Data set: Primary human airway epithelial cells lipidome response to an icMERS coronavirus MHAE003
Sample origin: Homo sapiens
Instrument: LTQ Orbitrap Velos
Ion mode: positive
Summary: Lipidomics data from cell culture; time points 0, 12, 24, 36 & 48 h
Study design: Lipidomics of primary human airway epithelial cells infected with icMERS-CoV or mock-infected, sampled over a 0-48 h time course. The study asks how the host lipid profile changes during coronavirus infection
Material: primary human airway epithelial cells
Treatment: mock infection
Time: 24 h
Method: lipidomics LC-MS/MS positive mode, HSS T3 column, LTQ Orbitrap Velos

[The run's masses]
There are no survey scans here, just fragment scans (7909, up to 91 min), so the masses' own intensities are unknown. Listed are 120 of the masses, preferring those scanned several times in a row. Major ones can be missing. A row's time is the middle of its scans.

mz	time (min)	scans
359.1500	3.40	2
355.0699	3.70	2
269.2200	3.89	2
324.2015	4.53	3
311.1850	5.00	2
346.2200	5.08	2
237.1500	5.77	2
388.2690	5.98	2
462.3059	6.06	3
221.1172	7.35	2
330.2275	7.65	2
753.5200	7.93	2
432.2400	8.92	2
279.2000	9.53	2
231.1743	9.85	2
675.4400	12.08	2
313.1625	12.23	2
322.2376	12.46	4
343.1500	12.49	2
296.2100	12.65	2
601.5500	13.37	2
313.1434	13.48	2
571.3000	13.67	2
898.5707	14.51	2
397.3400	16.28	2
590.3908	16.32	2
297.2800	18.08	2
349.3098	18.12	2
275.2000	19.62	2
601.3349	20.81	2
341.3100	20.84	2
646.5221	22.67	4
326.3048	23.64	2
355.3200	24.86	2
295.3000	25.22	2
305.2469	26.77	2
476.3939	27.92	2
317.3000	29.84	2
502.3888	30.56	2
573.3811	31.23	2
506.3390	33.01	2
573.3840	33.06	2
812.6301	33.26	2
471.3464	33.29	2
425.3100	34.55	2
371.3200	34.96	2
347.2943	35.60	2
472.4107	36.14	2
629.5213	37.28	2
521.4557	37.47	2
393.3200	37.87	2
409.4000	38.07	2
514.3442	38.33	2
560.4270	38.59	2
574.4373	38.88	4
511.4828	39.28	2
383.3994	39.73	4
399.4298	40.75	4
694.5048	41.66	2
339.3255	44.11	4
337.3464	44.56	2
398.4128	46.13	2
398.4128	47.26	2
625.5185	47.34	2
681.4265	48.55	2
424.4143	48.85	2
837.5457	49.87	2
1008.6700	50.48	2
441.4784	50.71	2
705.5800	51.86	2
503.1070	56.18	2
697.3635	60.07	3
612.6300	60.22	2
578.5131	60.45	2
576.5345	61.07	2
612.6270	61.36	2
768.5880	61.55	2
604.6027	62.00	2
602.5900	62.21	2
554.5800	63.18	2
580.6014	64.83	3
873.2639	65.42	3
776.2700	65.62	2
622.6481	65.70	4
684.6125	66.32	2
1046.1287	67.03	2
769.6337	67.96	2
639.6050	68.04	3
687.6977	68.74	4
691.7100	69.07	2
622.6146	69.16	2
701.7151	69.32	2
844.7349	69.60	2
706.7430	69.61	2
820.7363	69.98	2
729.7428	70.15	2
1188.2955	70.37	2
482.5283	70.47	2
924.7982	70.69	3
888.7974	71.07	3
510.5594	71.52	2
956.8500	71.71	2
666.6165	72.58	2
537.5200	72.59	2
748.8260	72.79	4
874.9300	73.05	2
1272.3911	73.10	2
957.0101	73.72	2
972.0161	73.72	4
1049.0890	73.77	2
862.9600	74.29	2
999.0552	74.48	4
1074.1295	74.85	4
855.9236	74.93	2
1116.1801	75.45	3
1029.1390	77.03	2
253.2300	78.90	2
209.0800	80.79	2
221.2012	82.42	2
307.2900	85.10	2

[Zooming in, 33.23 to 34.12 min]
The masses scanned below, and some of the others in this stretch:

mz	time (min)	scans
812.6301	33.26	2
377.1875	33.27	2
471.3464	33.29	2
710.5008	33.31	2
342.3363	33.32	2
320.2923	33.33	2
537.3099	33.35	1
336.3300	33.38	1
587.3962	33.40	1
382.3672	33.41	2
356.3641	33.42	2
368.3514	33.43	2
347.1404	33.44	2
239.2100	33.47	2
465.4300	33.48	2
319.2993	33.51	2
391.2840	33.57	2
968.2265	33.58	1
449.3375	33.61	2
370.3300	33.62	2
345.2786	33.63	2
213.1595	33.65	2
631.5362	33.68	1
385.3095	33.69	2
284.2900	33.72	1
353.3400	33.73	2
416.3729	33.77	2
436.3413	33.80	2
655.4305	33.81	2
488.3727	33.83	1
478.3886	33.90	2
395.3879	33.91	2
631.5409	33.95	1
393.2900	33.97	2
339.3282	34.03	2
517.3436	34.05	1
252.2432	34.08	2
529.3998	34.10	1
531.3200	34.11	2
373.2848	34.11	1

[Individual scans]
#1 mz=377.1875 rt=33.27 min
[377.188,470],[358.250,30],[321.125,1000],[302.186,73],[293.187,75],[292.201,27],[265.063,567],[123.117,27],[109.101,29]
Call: Tentative composition C21H30O4P+.
Chance of each structure for C21H29O4P [M+H]+: bis(4-tert-butylphenyl) methyl phosphate, COP(=O)(Oc1ccc(C(C)(C)C)cc1)Oc1ccc(C(C)(C)C)cc1, p=0.10 | bis(2-tert-butylphenyl) methyl phosphate, COP(=O)(Oc1ccccc1C(C)(C)C)Oc1ccccc1C(C)(C)C, p=0.04 | something else, p=0.86
Peaks: 265.063 = C13H14O4P+ | 321.125 = C17H22O4P+ | 377.188 = precursor

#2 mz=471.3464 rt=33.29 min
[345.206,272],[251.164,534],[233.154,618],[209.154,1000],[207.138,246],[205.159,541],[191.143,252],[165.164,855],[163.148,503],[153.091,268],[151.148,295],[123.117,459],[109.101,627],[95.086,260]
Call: C30H47O4+; most likely C30H46O4 as [M+H]+. No structure assigned.
Peaks: 95.086 = C7H11+ | 109.101 = C8H13+ | 123.117 = C9H15+ | 151.148 = C11H19+ | 153.091 = C9H13O2+ | 163.148 = C12H19+ | 165.164 = C12H21+ | 191.143 = C13H19O+ | 205.159 = C14H21O+ | 207.138 = C13H19O2+ | 209.154 = C13H21O2+ | 233.154 = C15H21O2+ | 251.164 = C15H23O3+ | 345.206 = C21H29O4+

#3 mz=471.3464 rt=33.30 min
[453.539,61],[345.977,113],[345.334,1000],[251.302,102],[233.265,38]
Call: Composition C30H47O4+; not identified further. A better scan would help confirm this.

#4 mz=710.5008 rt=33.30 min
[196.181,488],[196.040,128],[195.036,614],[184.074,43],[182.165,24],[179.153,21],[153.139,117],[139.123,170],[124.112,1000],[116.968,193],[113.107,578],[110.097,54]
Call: Small ions: 153.139 C9H17N2+, 139.123 C8H15N2+, 124.112 C8H14N+, 113.107 C6H13N2+, 110.097 C7H12N+.

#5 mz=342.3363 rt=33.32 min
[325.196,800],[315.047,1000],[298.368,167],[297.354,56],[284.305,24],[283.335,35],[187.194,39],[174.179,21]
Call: Tentative composition C21H44NO2+. Some main peaks are unassigned, so the spectrum may be mixed.

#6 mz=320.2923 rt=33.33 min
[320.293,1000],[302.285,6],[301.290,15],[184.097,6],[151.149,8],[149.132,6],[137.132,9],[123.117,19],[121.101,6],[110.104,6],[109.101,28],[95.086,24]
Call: Tentative formulas, best first: C21H38NO+ 0.81. The first would be C21H37NO as [M+H]+. If C21H38NO+: fragment formulas: 302.285 C21H36N+, 151.149 C11H19+, 149.132 C11H17+, 137.132 C10H17+, 123.117 C9H15+, 121.101 C9H13+, 109.101 C8H13+, 95.086 C7H11+.

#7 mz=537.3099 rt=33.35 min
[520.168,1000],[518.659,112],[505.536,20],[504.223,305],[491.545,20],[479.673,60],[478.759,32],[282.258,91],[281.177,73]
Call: Tentative composition C31H47NaO4P+. This ion alone may not settle the call.

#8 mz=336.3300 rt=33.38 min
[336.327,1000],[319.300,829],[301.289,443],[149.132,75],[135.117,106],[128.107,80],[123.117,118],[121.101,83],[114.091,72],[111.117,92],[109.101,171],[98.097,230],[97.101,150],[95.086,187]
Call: Small ions: 135.117 C10H15+, 123.117 C9H15+, 121.101 C9H13+, 111.117 C8H15+, 109.101 C8H13+, 98.097 C6H12N+, 97.101 C7H13+, 95.086 C7H11+.

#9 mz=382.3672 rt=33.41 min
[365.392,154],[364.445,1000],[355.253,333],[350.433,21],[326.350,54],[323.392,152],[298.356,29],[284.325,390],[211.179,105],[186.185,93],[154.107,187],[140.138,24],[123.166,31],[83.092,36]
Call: Tentative composition C24H48NO2+. Some main peaks are unassigned, so the spectrum may be mixed.

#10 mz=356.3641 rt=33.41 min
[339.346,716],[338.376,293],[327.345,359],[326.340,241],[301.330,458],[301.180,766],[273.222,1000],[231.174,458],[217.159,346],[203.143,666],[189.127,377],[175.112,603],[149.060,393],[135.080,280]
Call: Unassigned.

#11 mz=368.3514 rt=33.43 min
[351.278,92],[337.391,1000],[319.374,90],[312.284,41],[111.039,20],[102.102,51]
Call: Tentative composition C23H46NO2+. Some main peaks are unassigned, so the spectrum may be mixed.

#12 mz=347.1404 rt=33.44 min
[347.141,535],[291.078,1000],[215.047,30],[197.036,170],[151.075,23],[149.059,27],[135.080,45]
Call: Neutral losses: C4H8 to 291.078. Tentative formulas, best first: C20H24ClO3+ 0.08.

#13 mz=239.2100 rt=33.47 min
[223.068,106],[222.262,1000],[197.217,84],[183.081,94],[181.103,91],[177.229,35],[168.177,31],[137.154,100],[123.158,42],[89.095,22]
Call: Composition C14H27N2O+; not identified further. A better scan would help confirm this. Some main peaks are unassigned, so the spectrum may be mixed.

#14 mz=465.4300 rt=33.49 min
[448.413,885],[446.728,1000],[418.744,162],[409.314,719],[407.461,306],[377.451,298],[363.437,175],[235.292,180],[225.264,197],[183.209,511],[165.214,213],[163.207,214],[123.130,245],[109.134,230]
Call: Composition C30H57O3+; not identified further. A better scan would help confirm this. Some main peaks are unassigned, so the spectrum may be mixed.

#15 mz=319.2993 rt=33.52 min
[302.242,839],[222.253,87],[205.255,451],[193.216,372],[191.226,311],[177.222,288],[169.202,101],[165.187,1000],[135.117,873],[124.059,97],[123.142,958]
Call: Composition C22H39O+; not identified further. A better scan would help confirm this. Some main peaks are unassigned, so the spectrum may be mixed.

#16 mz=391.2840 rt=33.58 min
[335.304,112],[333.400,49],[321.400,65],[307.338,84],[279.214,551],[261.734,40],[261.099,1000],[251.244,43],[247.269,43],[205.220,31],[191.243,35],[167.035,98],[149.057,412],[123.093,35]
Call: Tentative composition C24H39O4+. Some main peaks are unassigned, so the spectrum may be mixed.

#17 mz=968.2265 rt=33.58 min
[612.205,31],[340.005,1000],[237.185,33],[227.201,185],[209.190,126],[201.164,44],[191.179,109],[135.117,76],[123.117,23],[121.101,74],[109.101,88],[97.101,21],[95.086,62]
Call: Small ions: 135.117 C10H15+, 121.101 C9H13+, 109.101 C8H13+, 95.086 C7H11+.

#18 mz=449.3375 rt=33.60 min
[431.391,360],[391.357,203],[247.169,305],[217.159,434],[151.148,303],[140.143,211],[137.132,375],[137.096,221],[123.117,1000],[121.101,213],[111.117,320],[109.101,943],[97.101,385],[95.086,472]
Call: Small ions: 151.148 C11H19+, 140.143 C9H18N+, 137.132 C10H17+, 123.117 C9H15+, 121.101 C9H13+, 111.117 C8H15+, 109.101 C8H13+, 97.101 C7H13+, 95.086 C7H11+. Tentative formulas, best first: C26H45N2O4+ 0.42.

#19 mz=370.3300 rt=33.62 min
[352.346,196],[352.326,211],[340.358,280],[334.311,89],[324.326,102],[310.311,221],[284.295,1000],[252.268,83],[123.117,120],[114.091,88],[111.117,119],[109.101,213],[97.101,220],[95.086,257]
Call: C22H44NO3+; most likely C22H43NO3 as [M+H]+. No structure assigned.
Peaks: 95.086 = C7H11+ | 97.101 = C7H13+ | 109.101 = C8H13+ | 111.117 = C8H15+ | 114.091 = C6H12NO+ | 123.117 = C9H15+ | 252.268 = C17H34N+ | 284.295 = C18H38NO+ | 310.311 = C20H40NO+ | 324.326 = C21H42NO+ | 334.311 = C22H40NO+

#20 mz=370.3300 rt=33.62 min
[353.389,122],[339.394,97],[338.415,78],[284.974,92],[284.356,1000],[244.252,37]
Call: Tentative composition C22H44NO3+. A better scan would help confirm this. Some main peaks are unassigned, so the spectrum may be mixed.

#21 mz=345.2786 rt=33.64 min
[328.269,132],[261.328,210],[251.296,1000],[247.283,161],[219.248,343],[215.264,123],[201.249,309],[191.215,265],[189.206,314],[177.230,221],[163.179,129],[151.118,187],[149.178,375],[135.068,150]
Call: Composition C23H37O2+; not identified further. A better scan would help confirm this. Some main peaks are unassigned, so the spectrum may be mixed.

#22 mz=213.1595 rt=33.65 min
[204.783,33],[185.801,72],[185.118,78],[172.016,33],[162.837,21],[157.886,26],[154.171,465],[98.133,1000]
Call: Composition C11H21N2O2+; not identified further. A better scan would help confirm this. Some main peaks are unassigned, so the spectrum may be mixed.

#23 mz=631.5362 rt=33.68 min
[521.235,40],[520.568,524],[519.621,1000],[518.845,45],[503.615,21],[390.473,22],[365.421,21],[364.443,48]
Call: Likely inorganic or metal-containing ion. A better scan would help confirm this.

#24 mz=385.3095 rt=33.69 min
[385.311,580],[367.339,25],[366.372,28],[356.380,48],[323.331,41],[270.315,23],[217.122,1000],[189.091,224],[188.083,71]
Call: Tentative formulas, best first: C26H41O2+ 0.66. If C26H41O2+: peaks explained: 217.122 C14H17O2+, 189.091 C12H13O2+.

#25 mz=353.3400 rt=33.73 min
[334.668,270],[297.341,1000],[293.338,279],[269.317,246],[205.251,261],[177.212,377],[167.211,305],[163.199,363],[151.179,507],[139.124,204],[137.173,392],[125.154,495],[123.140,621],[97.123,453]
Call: Composition C23H45O2+; not identified further. A better scan would help confirm this. Some main peaks are unassigned, so the spectrum may be mixed.

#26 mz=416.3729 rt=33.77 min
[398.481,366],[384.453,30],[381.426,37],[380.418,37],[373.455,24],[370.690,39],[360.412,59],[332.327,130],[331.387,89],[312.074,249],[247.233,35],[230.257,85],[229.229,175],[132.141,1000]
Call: Composition C24H50NO4+; not identified further. A better scan would help confirm this. Some main peaks are unassigned, so the spectrum may be mixed.

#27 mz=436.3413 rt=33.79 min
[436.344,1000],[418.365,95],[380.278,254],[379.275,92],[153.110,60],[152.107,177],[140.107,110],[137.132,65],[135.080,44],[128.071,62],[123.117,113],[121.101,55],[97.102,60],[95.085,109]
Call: Tentative composition C26H46NO4+.
Peaks: 95.085 = C7H11+ | 97.102 = C7H13+ | 121.101 = C9H13+ | 123.117 = C9H15+ | 128.071 = C6H10NO2+ | 135.080 = C9H11O+ | 137.132 = C10H17+ | 140.107 = C8H14NO+ | 152.107 = C9H14NO+ | 379.275 = C22H37NO4+• | 380.278 = C22H38NO4+ | 436.344 = precursor

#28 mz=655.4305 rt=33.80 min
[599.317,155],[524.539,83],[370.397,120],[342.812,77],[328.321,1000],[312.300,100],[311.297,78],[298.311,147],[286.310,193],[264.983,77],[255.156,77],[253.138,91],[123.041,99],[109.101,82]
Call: Small ions: 109.101 C8H13+.

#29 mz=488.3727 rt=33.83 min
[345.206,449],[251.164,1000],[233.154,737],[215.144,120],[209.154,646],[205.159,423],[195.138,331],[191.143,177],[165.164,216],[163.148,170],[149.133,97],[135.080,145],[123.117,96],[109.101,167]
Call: Composition C30H50NO4+; not identified further.
Peaks: 109.101 = C8H13+ | 123.117 = C9H15+ | 135.080 = C9H11O+ | 149.133 = C11H17+ | 163.148 = C12H19+ | 165.164 = C12H21+ | 191.143 = C13H19O+ | 195.138 = C12H19O2+ | 205.159 = C14H21O+ | 209.154 = C13H21O2+ | 215.144 = C15H19O+ | 233.154 = C15H21O2+ | 251.164 = C15H23O3+ | 345.206 = C21H29O4+

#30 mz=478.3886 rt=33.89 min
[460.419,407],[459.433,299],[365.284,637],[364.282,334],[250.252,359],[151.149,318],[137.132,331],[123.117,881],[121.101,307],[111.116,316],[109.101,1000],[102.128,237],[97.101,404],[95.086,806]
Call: Composition C29H52NO4+; not identified further.
Peaks: 95.086 = C7H11+ | 97.101 = C7H13+ | 102.128 = C6H16N+ | 109.101 = C8H13+ | 111.116 = C8H15+ | 121.101 = C9H13+ | 123.117 = C9H15+ | 137.132 = C10H17+ | 151.149 = C11H19+ | 250.252 = C17H32N+ | 365.284 = C26H37O+

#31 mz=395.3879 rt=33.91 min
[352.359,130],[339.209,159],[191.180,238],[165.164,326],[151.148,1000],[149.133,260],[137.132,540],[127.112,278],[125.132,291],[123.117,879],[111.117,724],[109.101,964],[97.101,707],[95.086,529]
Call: C26H51O2+; most likely C26H50O2 as [M+H]+. No structure assigned.
Peaks: 95.086 = C7H11+ | 97.101 = C7H13+ | 109.101 = C8H13+ | 111.117 = C8H15+ | 123.117 = C9H15+ | 125.132 = C9H17+ | 127.112 = C8H15O+ | 137.132 = C10H17+ | 149.133 = C11H17+ | 151.148 = C11H19+ | 165.164 = C12H21+ | 191.180 = C14H23+

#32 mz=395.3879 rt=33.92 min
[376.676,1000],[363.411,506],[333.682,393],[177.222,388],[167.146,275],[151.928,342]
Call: Composition C26H51O2+; not identified further. A better scan would help confirm this. Some main peaks are unassigned, so the spectrum may be mixed.

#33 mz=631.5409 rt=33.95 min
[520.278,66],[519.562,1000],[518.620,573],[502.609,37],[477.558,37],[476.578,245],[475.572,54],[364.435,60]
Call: Likely inorganic or metal-containing ion. A better scan would help confirm this.

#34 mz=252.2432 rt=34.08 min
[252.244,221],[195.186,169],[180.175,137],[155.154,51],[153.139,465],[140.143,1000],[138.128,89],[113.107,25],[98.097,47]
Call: C15H30N3+; most likely C15H29N3 as [M+H]+. No structure assigned.
Peaks: 98.097 = C6H12N+ | 138.128 = C9H16N+ | 140.143 = C9H18N+ | 153.139 = C9H17N2+ | 155.154 = C9H19N2+ | 180.175 = C12H22N+ | 195.186 = C12H23N2+ | 252.244 = precursor

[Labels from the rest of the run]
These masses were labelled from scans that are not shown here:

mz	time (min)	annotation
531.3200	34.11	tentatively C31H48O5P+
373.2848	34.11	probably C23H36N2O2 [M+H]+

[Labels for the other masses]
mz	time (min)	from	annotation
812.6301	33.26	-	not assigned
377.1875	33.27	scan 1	tentatively C21H30O4P+
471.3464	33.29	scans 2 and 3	probably C30H46O4 [M+H]+
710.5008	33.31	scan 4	not assigned
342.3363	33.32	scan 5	tentatively C21H44NO2+ (the spectrum may be mixed)
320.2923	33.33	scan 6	not assigned
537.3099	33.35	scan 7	tentatively C31H47NaO4P+
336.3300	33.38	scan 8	not assigned
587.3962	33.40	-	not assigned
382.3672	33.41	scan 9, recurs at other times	tentatively C24H48NO2+ (the spectrum may be mixed) (perhaps background, or a peak's tail)
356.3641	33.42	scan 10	not assigned
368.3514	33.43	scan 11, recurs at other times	tentatively C23H46NO2+ (the spectrum may be mixed) (perhaps background, or a peak's tail)
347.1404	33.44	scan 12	not assigned
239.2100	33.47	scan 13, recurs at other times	probably C14H27N2O+ (the spectrum may be mixed) (perhaps background, or a peak's tail)
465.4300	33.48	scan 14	probably C30H57O3+ (the spectrum may be mixed)
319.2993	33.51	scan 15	probably C22H39O+ (the spectrum may be mixed)
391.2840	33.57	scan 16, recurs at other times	tentatively C24H39O4+ (the spectrum may be mixed) (perhaps background, or a peak's tail)
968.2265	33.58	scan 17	not assigned
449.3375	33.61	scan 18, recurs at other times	not assigned (perhaps background, or a peak's tail)
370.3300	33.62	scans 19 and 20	probably C22H43NO3 [M+H]+
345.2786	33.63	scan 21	probably C23H37O2+ (the spectrum may be mixed)
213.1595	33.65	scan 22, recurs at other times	probably C11H21N2O2+ (the spectrum may be mixed) (perhaps background, or a peak's tail)
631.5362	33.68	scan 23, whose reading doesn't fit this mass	not assigned
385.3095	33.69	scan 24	not assigned
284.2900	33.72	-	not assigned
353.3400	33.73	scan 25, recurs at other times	probably C23H45O2+ (the spectrum may be mixed) (perhaps background, or a peak's tail)
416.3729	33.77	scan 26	probably C24H50NO4+ (the spectrum may be mixed)
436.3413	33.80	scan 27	tentatively C26H46NO4+
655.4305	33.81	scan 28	not assigned
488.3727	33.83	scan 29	C30H50NO4+
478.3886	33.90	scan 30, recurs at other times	C29H52NO4+ (perhaps background, or a peak's tail)
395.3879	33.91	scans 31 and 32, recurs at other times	probably C26H50O2 [M+H]+ (perhaps background, or a peak's tail)
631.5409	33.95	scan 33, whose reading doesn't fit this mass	not assigned
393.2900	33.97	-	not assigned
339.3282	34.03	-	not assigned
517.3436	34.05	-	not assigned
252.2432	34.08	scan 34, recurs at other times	probably C15H29N3 [M+H]+ (perhaps background, or a peak's tail)
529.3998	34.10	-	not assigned